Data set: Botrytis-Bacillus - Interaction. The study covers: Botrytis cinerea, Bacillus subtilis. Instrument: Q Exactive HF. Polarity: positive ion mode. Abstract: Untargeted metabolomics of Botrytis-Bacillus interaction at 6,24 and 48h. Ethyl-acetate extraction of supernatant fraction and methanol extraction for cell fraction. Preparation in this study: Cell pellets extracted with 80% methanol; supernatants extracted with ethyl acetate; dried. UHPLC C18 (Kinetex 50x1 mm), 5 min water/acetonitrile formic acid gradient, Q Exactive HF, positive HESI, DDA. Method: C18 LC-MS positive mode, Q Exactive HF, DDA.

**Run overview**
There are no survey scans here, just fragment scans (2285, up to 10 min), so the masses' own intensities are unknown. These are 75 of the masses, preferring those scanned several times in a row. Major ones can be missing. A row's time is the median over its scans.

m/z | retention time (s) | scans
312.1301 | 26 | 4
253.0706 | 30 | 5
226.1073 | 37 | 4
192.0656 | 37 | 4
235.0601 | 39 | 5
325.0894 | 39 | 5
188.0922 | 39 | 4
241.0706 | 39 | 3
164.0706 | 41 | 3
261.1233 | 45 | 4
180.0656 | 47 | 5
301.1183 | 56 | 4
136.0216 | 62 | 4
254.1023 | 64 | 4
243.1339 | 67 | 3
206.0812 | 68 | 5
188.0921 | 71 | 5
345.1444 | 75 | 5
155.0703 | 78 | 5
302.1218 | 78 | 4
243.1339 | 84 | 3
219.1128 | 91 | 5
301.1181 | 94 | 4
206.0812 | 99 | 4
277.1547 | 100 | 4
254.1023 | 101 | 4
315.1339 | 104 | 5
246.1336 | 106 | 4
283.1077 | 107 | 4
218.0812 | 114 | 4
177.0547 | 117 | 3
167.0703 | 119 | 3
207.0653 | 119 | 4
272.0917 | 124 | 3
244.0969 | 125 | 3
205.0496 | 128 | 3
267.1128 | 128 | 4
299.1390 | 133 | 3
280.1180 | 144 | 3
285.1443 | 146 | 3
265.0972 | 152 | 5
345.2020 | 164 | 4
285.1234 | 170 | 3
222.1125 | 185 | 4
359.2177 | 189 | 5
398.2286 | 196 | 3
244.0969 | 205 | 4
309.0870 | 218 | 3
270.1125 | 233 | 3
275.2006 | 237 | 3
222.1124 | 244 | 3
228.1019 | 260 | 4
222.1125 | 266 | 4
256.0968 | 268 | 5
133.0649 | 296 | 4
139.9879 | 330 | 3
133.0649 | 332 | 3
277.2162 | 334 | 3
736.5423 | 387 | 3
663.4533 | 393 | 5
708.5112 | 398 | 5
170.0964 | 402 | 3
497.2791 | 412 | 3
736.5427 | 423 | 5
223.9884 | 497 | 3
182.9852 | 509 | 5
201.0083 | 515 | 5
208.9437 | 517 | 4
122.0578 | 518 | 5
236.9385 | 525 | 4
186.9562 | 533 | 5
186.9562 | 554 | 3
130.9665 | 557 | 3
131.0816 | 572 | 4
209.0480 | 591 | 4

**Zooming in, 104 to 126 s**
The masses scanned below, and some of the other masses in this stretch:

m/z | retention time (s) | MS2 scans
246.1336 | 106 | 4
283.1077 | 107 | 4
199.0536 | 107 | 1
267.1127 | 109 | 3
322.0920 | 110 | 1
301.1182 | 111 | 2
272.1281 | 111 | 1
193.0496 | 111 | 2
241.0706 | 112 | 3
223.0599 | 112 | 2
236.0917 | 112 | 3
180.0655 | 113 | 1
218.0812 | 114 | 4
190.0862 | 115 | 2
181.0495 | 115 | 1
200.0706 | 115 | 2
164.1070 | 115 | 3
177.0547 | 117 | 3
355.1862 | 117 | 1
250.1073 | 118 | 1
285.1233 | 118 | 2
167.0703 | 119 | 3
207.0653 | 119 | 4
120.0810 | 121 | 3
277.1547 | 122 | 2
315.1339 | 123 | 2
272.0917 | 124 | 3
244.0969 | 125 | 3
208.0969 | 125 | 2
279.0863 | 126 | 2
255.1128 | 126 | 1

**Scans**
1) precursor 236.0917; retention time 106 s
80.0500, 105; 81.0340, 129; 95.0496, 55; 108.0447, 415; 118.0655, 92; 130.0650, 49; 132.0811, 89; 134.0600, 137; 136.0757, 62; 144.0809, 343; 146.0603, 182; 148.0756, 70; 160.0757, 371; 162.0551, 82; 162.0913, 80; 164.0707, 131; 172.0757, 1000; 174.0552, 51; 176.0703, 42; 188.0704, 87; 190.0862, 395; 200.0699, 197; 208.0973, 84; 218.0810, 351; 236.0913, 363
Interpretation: Composition C12H14NO4+; not identified further.
Fragment ions: m/z 80.0500 C5H6N+ loss of C7H8O4; m/z 81.0340 C5H5O+ loss of C7H9NO3; m/z 95.0496 C6H7O+ loss of C6H7NO3; m/z 108.0447 C6H6NO+ loss of C6H8O3; m/z 118.0655 C8H8N+ loss of C4H6O4; m/z 130.0650 C9H8N+ loss of C3H6O4; m/z 132.0811 C9H10N+ loss of C3H4O4; m/z 134.0600 C8H8NO+ loss of C4H6O3; m/z 136.0757 C8H10NO+ loss of C4H4O3; m/z 144.0809 C10H10N+ loss of C2H4O4; m/z 146.0603 C9H8NO+ loss of C3H6O3; m/z 148.0756 C9H10NO+ loss of C3H4O3; m/z 160.0757 C10H10NO+ loss of C2H4O3; m/z 162.0551 C9H8NO2+ loss of C3H6O2; m/z 162.0913 C10H12NO+ loss of C2H2O3; m/z 164.0707 C9H10NO2+ loss of C3H4O2; m/z 172.0757 C11H10NO+ loss of CH2O2 + H2O; m/z 174.0552 C10H8NO2+ loss of C2H6O2; m/z 176.0703 C10H10NO2+ loss of C2H4O2; m/z 188.0704 C11H10NO2+ loss of CH4O2; m/z 190.0862 C11H12NO2+ loss of CH2O2; m/z 208.0973 C11H14NO3+ loss of CO; m/z 218.0810 C12H12NO3+ loss of H2O; m/z 236.0913 C12H14NO4+ precursor

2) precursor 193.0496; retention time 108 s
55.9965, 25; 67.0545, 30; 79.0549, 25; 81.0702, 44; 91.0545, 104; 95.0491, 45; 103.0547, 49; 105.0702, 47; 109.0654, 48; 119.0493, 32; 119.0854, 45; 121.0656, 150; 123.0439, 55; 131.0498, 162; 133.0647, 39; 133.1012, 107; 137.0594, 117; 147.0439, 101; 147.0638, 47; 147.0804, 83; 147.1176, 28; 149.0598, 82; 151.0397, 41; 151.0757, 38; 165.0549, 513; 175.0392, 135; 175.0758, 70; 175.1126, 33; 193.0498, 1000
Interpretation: Composition C10H9O4+; not identified further.
Fragment ions: m/z 79.0549 C6H7+ loss of C4H2O4; m/z 91.0545 C7H7+ loss of C3H2O4; m/z 95.0491 C6H7O+ loss of C4H2O3; m/z 103.0547 C8H7+ loss of C2H2O4; m/z 105.0702 C8H9+ loss of C2O4; m/z 109.0654 C7H9O+ loss of C3O3; m/z 119.0493 C8H7O+ loss of C2H2O3; m/z 121.0656 C8H9O+ loss of C2O3; m/z 123.0439 C7H7O2+ loss of C3H2O2; m/z 131.0498 C9H7O+ loss of CH2O3; m/z 137.0594 C8H9O2+ loss of C2O2; m/z 147.0439 C9H7O2+ loss of CH2O2; m/z 149.0598 C9H9O2+ loss of CO2; m/z 151.0397 C8H7O3+ loss of C2H2O; m/z 165.0549 C9H9O3+ loss of CO; m/z 175.0392 C10H7O3+ loss of H2O; m/z 193.0498 C10H9O4+ precursor

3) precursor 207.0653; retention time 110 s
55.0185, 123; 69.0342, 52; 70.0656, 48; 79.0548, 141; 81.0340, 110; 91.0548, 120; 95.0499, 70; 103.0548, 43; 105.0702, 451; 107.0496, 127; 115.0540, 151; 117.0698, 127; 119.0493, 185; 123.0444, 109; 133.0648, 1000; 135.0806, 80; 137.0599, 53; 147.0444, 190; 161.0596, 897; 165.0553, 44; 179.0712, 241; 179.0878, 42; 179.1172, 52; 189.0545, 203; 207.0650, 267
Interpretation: Composition C11H11O4+; not identified further.
Fragment ions: m/z 55.0185 C3H3O+ loss of C8H8O3; m/z 69.0342 C4H5O+ loss of C7H6O3; m/z 79.0548 C6H7+ loss of C5H4O4; m/z 81.0340 C5H5O+ loss of C6H6O3; m/z 91.0548 C7H7+ loss of C4H4O4; m/z 95.0499 C6H7O+ loss of C5H4O3; m/z 103.0548 C8H7+ loss of C3H4O4; m/z 105.0702 C8H9+ loss of C3H2O4; m/z 107.0496 C7H7O+ loss of C4H4O3; m/z 115.0540 C9H7+ loss of C2H4O4; m/z 117.0698 C9H9+ loss of C2H2O4; m/z 119.0493 C8H7O+ loss of C3H4O3; m/z 123.0444 C7H7O2+ loss of C4H4O2; m/z 133.0648 C9H9O+ loss of C2H2O3; m/z 135.0806 C9H11O+ loss of C2O3; m/z 137.0599 C8H9O2+ loss of C3H2O2; m/z 147.0444 C9H7O2+ loss of C2H4O2; m/z 161.0596 C10H9O2+ loss of CH2O2; m/z 165.0553 C9H9O3+ loss of C2H2O; m/z 179.0712 C10H11O3+ loss of CO; m/z 189.0545 C11H9O3+ loss of H2O; m/z 207.0650 C11H11O4+ precursor

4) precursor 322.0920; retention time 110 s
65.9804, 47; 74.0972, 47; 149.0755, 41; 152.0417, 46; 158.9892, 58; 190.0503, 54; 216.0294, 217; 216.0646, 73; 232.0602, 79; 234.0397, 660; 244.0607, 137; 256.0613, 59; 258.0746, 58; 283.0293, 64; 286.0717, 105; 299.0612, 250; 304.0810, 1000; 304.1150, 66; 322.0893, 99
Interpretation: Ion formula probably C15H16NO7+.

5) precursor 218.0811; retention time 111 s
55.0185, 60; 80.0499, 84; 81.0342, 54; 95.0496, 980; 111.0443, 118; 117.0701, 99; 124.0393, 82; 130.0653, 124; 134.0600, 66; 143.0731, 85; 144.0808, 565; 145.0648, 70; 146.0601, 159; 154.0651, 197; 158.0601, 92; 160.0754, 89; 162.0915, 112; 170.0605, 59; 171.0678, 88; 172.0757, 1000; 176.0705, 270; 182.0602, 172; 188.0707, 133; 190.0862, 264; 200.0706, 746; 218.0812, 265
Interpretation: Composition C12H12NO3+; not identified further.
Fragment ions: m/z 55.0185 C3H3O+ loss of C9H9NO2; m/z 80.0499 C5H6N+ loss of C7H6O3; m/z 81.0342 C5H5O+ loss of C7H7NO2; m/z 95.0496 C6H7O+ loss of C6H5NO2; m/z 111.0443 C6H7O2+ loss of C6H5NO; m/z 117.0701 C9H9+ loss of C3H3NO3; m/z 124.0393 C6H6NO2+ loss of C6H6O; m/z 130.0653 C9H8N+ loss of C3H4O3; m/z 134.0600 C8H8NO+ loss of C4H4O2; m/z 144.0808 C10H10N+ loss of C2H2O3; m/z 145.0648 C10H9O+ loss of C2H3NO2; m/z 146.0601 C9H8NO+ loss of C3H4O2; m/z 154.0651 C11H8N+ loss of CH2O2 + H2O; m/z 158.0601 C10H8NO+ loss of C2H4O2; m/z 160.0754 C10H10NO+ loss of C2H2O2; m/z 162.0915 C10H12NO+ loss of C2O2; m/z 170.0605 C11H8NO+ loss of CH4O2; m/z 172.0757 C11H10NO+ loss of CH2O2; m/z 176.0705 C10H10NO2+ loss of C2H2O; m/z 182.0602 C12H8NO+ loss of 2 H2O; m/z 188.0707 C11H10NO2+ loss of CH2O; m/z 190.0862 C11H12NO2+ loss of CO; m/z 200.0706 C12H10NO2+ loss of H2O; m/z 218.0812 C12H12NO3+ precursor

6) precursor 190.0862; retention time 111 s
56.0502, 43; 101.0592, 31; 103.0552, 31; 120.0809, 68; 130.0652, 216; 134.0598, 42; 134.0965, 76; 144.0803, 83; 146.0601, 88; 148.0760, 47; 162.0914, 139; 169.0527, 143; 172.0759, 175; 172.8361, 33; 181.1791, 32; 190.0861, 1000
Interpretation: Composition C11H12NO2+; not identified further. Possibly formed in the source.
Fragment ions: m/z 56.0502 C3H6N+ loss of C8H6O2; m/z 101.0592 C5H9O2+ loss of C6H3N; m/z 103.0552 C8H7+ loss of C3H5NO2; m/z 120.0809 C8H10N+ loss of C3H2O2; m/z 130.0652 C9H8N+ loss of C2H4O2; m/z 134.0598 C8H8NO+ loss of C3H4O; m/z 134.0965 C9H12N+ loss of C2O2; m/z 144.0803 C10H10N+ loss of CH2O2; m/z 146.0601 C9H8NO+ loss of C2H4O; m/z 148.0760 C9H10NO+ loss of C2H2O; m/z 162.0914 C10H12NO+ loss of CO; m/z 172.0759 C11H10NO+ loss of H2O; m/z 190.0861 C11H12NO2+ precursor

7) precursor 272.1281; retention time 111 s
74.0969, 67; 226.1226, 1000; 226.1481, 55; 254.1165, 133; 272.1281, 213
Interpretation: Ion C16H18NO3+, likely [M+H]+ of C16H17NO3; structure open.
Fragment ions: m/z 74.0969 C4H12N+ loss of C12H6O3; m/z 226.1226 C15H16NO+ loss of CH2O2; m/z 272.1281 C16H18NO3+ precursor

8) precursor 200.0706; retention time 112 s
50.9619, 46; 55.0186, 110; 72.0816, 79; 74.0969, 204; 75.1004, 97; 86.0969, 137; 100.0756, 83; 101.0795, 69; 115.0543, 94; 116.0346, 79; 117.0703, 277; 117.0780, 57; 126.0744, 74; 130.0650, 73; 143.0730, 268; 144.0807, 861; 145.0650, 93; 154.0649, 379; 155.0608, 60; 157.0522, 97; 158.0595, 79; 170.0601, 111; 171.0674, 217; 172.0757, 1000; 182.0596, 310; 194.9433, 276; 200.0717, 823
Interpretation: Composition C12H10NO2+; not identified further.
Fragment ions: m/z 55.0186 C3H3O+ loss of C9H7NO; m/z 115.0543 C9H7+ loss of C3H3NO2; m/z 117.0703 C9H9+ loss of C3HNO2; m/z 130.0650 C9H8N+ loss of C3H2O2; m/z 143.0730 C10H9N+•; m/z 144.0807 C10H10N+ loss of C2O2; m/z 145.0650 C10H9O+ loss of C2HNO; m/z 154.0649 C11H8N+ loss of CH2O2; m/z 158.0595 C10H8NO+ loss of C2H2O; m/z 170.0601 C11H8NO+ loss of CH2O; m/z 171.0674 C11H9NO+•; m/z 172.0757 C11H10NO+ loss of CO; m/z 182.0596 C12H8NO+ loss of H2O; m/z 200.0717 C12H10NO2+ precursor

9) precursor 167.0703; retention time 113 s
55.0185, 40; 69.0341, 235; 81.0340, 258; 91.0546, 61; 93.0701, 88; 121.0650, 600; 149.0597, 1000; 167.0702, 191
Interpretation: Ion C9H11O3+, likely [M+H]+ of C9H10O3; structure open.
Fragment ions: m/z 55.0185 C3H3O+ loss of C6H8O2; m/z 69.0341 C4H5O+ loss of C5H6O2; m/z 81.0340 C5H5O+ loss of C4H6O2; m/z 91.0546 C7H7+ loss of C2H4O3; m/z 93.0701 C7H9+ loss of C2H2O3; m/z 121.0650 C8H9O+ loss of CH2O2; m/z 149.0597 C9H9O2+ loss of H2O; m/z 167.0702 C9H11O3+ precursor

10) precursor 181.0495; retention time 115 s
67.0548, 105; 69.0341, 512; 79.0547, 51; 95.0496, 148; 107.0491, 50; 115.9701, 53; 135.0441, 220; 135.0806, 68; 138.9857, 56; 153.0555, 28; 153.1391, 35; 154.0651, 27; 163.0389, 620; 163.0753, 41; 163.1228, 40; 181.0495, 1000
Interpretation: Ion C9H9O4+, likely [M+H]+ of C9H8O4; structure open.
Fragment ions: m/z 67.0548 C5H7+ loss of C4H2O4; m/z 69.0341 C4H5O+ loss of C5H4O3; m/z 79.0547 C6H7+ loss of C3H2O4; m/z 95.0496 C6H7O+ loss of C3H2O3; m/z 107.0491 C7H7O+ loss of C2H2O3; m/z 135.0441 C8H7O2+ loss of CH2O2; m/z 153.0555 C8H9O3+ loss of CO; m/z 163.0389 C9H7O3+ loss of H2O; m/z 181.0495 C9H9O4+ precursor

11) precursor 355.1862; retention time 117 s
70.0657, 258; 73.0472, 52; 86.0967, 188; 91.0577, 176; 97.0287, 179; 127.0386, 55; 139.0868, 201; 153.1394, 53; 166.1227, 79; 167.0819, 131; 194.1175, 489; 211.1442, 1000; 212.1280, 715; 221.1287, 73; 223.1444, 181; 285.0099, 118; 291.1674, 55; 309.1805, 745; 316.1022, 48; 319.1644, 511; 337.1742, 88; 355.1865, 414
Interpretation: Ion C17H27N2O6+, likely [M+H]+ of C17H26N2O6; structure open.
Structure candidates for C17H26N2O6 [M+H]+, most likely first: CC(C)CC1C(=O)N2CCCC2C2(O)OC(C(=O)O)(C(C)C)C(=O)N12 0.48; not listed 0.52
Fragment ions: m/z 70.0657 C4H8N+; m/z 86.0967 C5H12N+; m/z 97.0287 C5H5O2+; m/z 127.0386 C6H7O3+; m/z 139.0868 C7H11N2O+; m/z 153.1394 C9H17N2+; m/z 166.1227 C10H16NO+ loss of C7H11NO5; m/z 167.0819 C8H11N2O2+ loss of C9H16O4; m/z 194.1175 C11H16NO2+ loss of C6H11NO4; m/z 211.1442 C11H19N2O2+ loss of C6H8O4; m/z 212.1280 C11H18NO3+ loss of C6H9NO3; m/z 221.1287 C12H17N2O2+ loss of C5H10O4; m/z 223.1444 C12H19N2O2+ loss of C5H8O4; m/z 355.1865 C17H27N2O6+ precursor

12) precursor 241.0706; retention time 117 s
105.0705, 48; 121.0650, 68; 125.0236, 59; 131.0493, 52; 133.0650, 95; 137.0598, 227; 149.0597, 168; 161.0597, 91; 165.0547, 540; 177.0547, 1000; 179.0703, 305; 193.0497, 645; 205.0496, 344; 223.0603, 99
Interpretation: Level 3: related to the [M+H]+ ion of Asperochrin F, CC1OC(=O)c2c(ccc(O)c2O)C1O, with +CH2O (+30.0106 Da). Ion C11H13O6+, neutral C11H12O6. The link is tentative.
Fragment ions: m/z 121.0650 C8H9O+ loss of C3H4O5; m/z 137.0598 C8H9O2+ loss of C3H4O4; m/z 149.0597 C9H9O2+ loss of C2H4O4; m/z 165.0547 C9H9O3+ loss of C2H4O3; m/z 177.0547 C10H9O3+ loss of CH2O2 + H2O; m/z 193.0497 C10H9O4+ loss of CH4O2; m/z 205.0496 C11H9O4+ loss of 2 H2O; m/z 223.0603 C11H11O5+ loss of H2O

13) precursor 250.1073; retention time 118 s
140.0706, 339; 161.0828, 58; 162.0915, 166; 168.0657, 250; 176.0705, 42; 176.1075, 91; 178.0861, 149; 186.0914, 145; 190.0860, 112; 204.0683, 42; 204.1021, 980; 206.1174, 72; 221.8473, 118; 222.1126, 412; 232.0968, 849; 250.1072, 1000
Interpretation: Composition C13H16NO4+; not identified further.
Fragment ions: m/z 140.0706 C7H10NO2+ loss of C6H6O2; m/z 162.0915 C10H12NO+ loss of C3H4O3; m/z 168.0657 C8H10NO3+ loss of C5H6O; m/z 176.0705 C10H10NO2+ loss of C3H6O2; m/z 176.1075 C11H14NO+ loss of C2H2O3; m/z 178.0861 C10H12NO2+ loss of C3H4O2; m/z 186.0914 C12H12NO+ loss of CH2O2 + H2O; m/z 190.0860 C11H12NO2+ loss of C2H4O2; m/z 204.1021 C12H14NO2+ loss of CH2O2; m/z 206.1174 C12H16NO2+ loss of CO2; m/z 222.1126 C12H16NO3+ loss of CO; m/z 232.0968 C13H14NO3+ loss of H2O; m/z 250.1072 C13H16NO4+ precursor

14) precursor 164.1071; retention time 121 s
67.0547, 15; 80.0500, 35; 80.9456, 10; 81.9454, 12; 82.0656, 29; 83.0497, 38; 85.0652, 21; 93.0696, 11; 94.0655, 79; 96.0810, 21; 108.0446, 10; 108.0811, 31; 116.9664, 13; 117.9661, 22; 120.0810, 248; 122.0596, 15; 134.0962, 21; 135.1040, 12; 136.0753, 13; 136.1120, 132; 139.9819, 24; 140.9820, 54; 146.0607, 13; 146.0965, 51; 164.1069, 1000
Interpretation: Composition C10H14NO+; not identified further.
Fragment ions: m/z 67.0547 C5H7+ loss of C5H7NO; m/z 80.0500 C5H6N+ loss of C5H8O; m/z 82.0656 C5H8N+ loss of C5H6O; m/z 83.0497 C5H7O+ loss of C5H7N; m/z 85.0652 C5H9O+ loss of C5H5N; m/z 93.0696 C7H9+ loss of C3H5NO; m/z 94.0655 C6H8N+ loss of C4H6O; m/z 96.0810 C6H10N+ loss of C4H4O; m/z 108.0446 C6H6NO+ loss of C4H8; m/z 108.0811 C7H10N+ loss of C3H4O; m/z 120.0810 C8H10N+ loss of C2H4O; m/z 122.0596 C7H8NO+ loss of C3H6; m/z 134.0962 C9H12N+ loss of CH2O; m/z 136.0753 C8H10NO+ loss of C2H4; m/z 136.1120 C9H14N+ loss of CO; m/z 146.0965 C10H12N+ loss of H2O; m/z 164.1069 C10H14NO+ precursor

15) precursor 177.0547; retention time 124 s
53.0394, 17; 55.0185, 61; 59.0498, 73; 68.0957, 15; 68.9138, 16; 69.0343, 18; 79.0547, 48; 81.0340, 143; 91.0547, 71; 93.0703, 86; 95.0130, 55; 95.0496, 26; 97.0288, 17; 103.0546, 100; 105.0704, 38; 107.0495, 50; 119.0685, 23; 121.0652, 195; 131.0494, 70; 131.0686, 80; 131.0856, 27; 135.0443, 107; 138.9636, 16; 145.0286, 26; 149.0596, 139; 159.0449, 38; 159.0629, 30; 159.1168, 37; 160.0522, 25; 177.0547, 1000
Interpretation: Composition C10H9O3+; not identified further.
Fragment ions: m/z 53.0394 C4H5+ loss of C6H4O3; m/z 55.0185 C3H3O+ loss of C7H6O2; m/z 69.0343 C4H5O+ loss of C6H4O2; m/z 79.0547 C6H7+ loss of C4H2O3; m/z 81.0340 C5H5O+ loss of C5H4O2; m/z 91.0547 C7H7+ loss of C3H2O3; m/z 93.0703 C7H9+ loss of C3O3; m/z 95.0130 C5H3O2+ loss of C5H6O; m/z 95.0496 C6H7O+ loss of C4H2O2; m/z 97.0288 C5H5O2+ loss of C5H4O; m/z 103.0546 C8H7+ loss of C2H2O3; m/z 105.0704 C8H9+ loss of C2O3; m/z 107.0495 C7H7O+ loss of C3H2O2; m/z 121.0652 C8H9O+ loss of C2O2; m/z 131.0494 C9H7O+ loss of CH2O2; m/z 135.0443 C8H7O2+ loss of C2H2O; m/z 145.0286 C9H5O2+ loss of CH4O; m/z 149.0596 C9H9O2+ loss of CO; m/z 159.0449 C10H7O2+ loss of H2O; m/z 160.0522 C10H8O2+•; m/z 177.0547 C10H9O3+ precursor

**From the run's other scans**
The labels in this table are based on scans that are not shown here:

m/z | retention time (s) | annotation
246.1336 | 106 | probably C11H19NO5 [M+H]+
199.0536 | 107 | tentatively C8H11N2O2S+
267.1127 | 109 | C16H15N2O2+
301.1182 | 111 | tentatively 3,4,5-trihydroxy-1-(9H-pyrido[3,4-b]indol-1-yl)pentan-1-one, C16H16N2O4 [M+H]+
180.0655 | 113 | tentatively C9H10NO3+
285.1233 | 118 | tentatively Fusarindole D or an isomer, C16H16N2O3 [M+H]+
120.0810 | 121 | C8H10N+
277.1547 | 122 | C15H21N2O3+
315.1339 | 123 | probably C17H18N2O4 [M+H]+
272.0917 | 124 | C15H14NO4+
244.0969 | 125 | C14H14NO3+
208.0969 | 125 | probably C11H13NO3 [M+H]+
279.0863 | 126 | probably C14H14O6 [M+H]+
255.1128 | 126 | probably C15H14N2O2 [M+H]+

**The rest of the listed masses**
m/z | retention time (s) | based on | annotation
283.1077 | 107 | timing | probably [M+H-H2O]+ of the molecule that gives 301.1182 (C16H16N2O4)
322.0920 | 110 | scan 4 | tentatively C15H16NO7+
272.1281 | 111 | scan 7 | probably C16H17NO3 [M+H]+
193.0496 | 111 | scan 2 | C10H9O4+
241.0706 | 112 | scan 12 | probably C11H12O6 [M+H]+
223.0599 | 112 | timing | probably [M+H-H2O]+ of the molecule that gives 241.0706 (C11H12O6)
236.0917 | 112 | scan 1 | C12H14NO4+
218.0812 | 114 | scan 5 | C12H12NO3+
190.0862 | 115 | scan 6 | C11H12NO2+
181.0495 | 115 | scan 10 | probably C9H8O4 [M+H]+
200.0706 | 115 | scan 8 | C12H10NO2+
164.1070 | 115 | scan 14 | C10H14NO+
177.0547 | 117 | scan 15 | C10H9O3+
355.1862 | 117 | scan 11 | probably C17H26N2O6 [M+H]+
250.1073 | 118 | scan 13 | C13H16NO4+
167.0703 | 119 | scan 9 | probably C9H10O3 [M+H]+
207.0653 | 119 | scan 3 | C11H11O4+

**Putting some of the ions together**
- At 111 s, 2 masses probably come from one molecule, tentatively 3,4,5-trihydroxy-1-(9H-pyrido[3,4-b]indol-1-yl)pentan-1-one (C16H16N2O4): 301.1182 [M+H]+ and 283.1077 [M+H-H2O]+.
- At 112 s, 2 masses probably come from one molecule, C11H12O6: 241.0706 [M+H]+ and 223.0599 [M+H-H2O]+.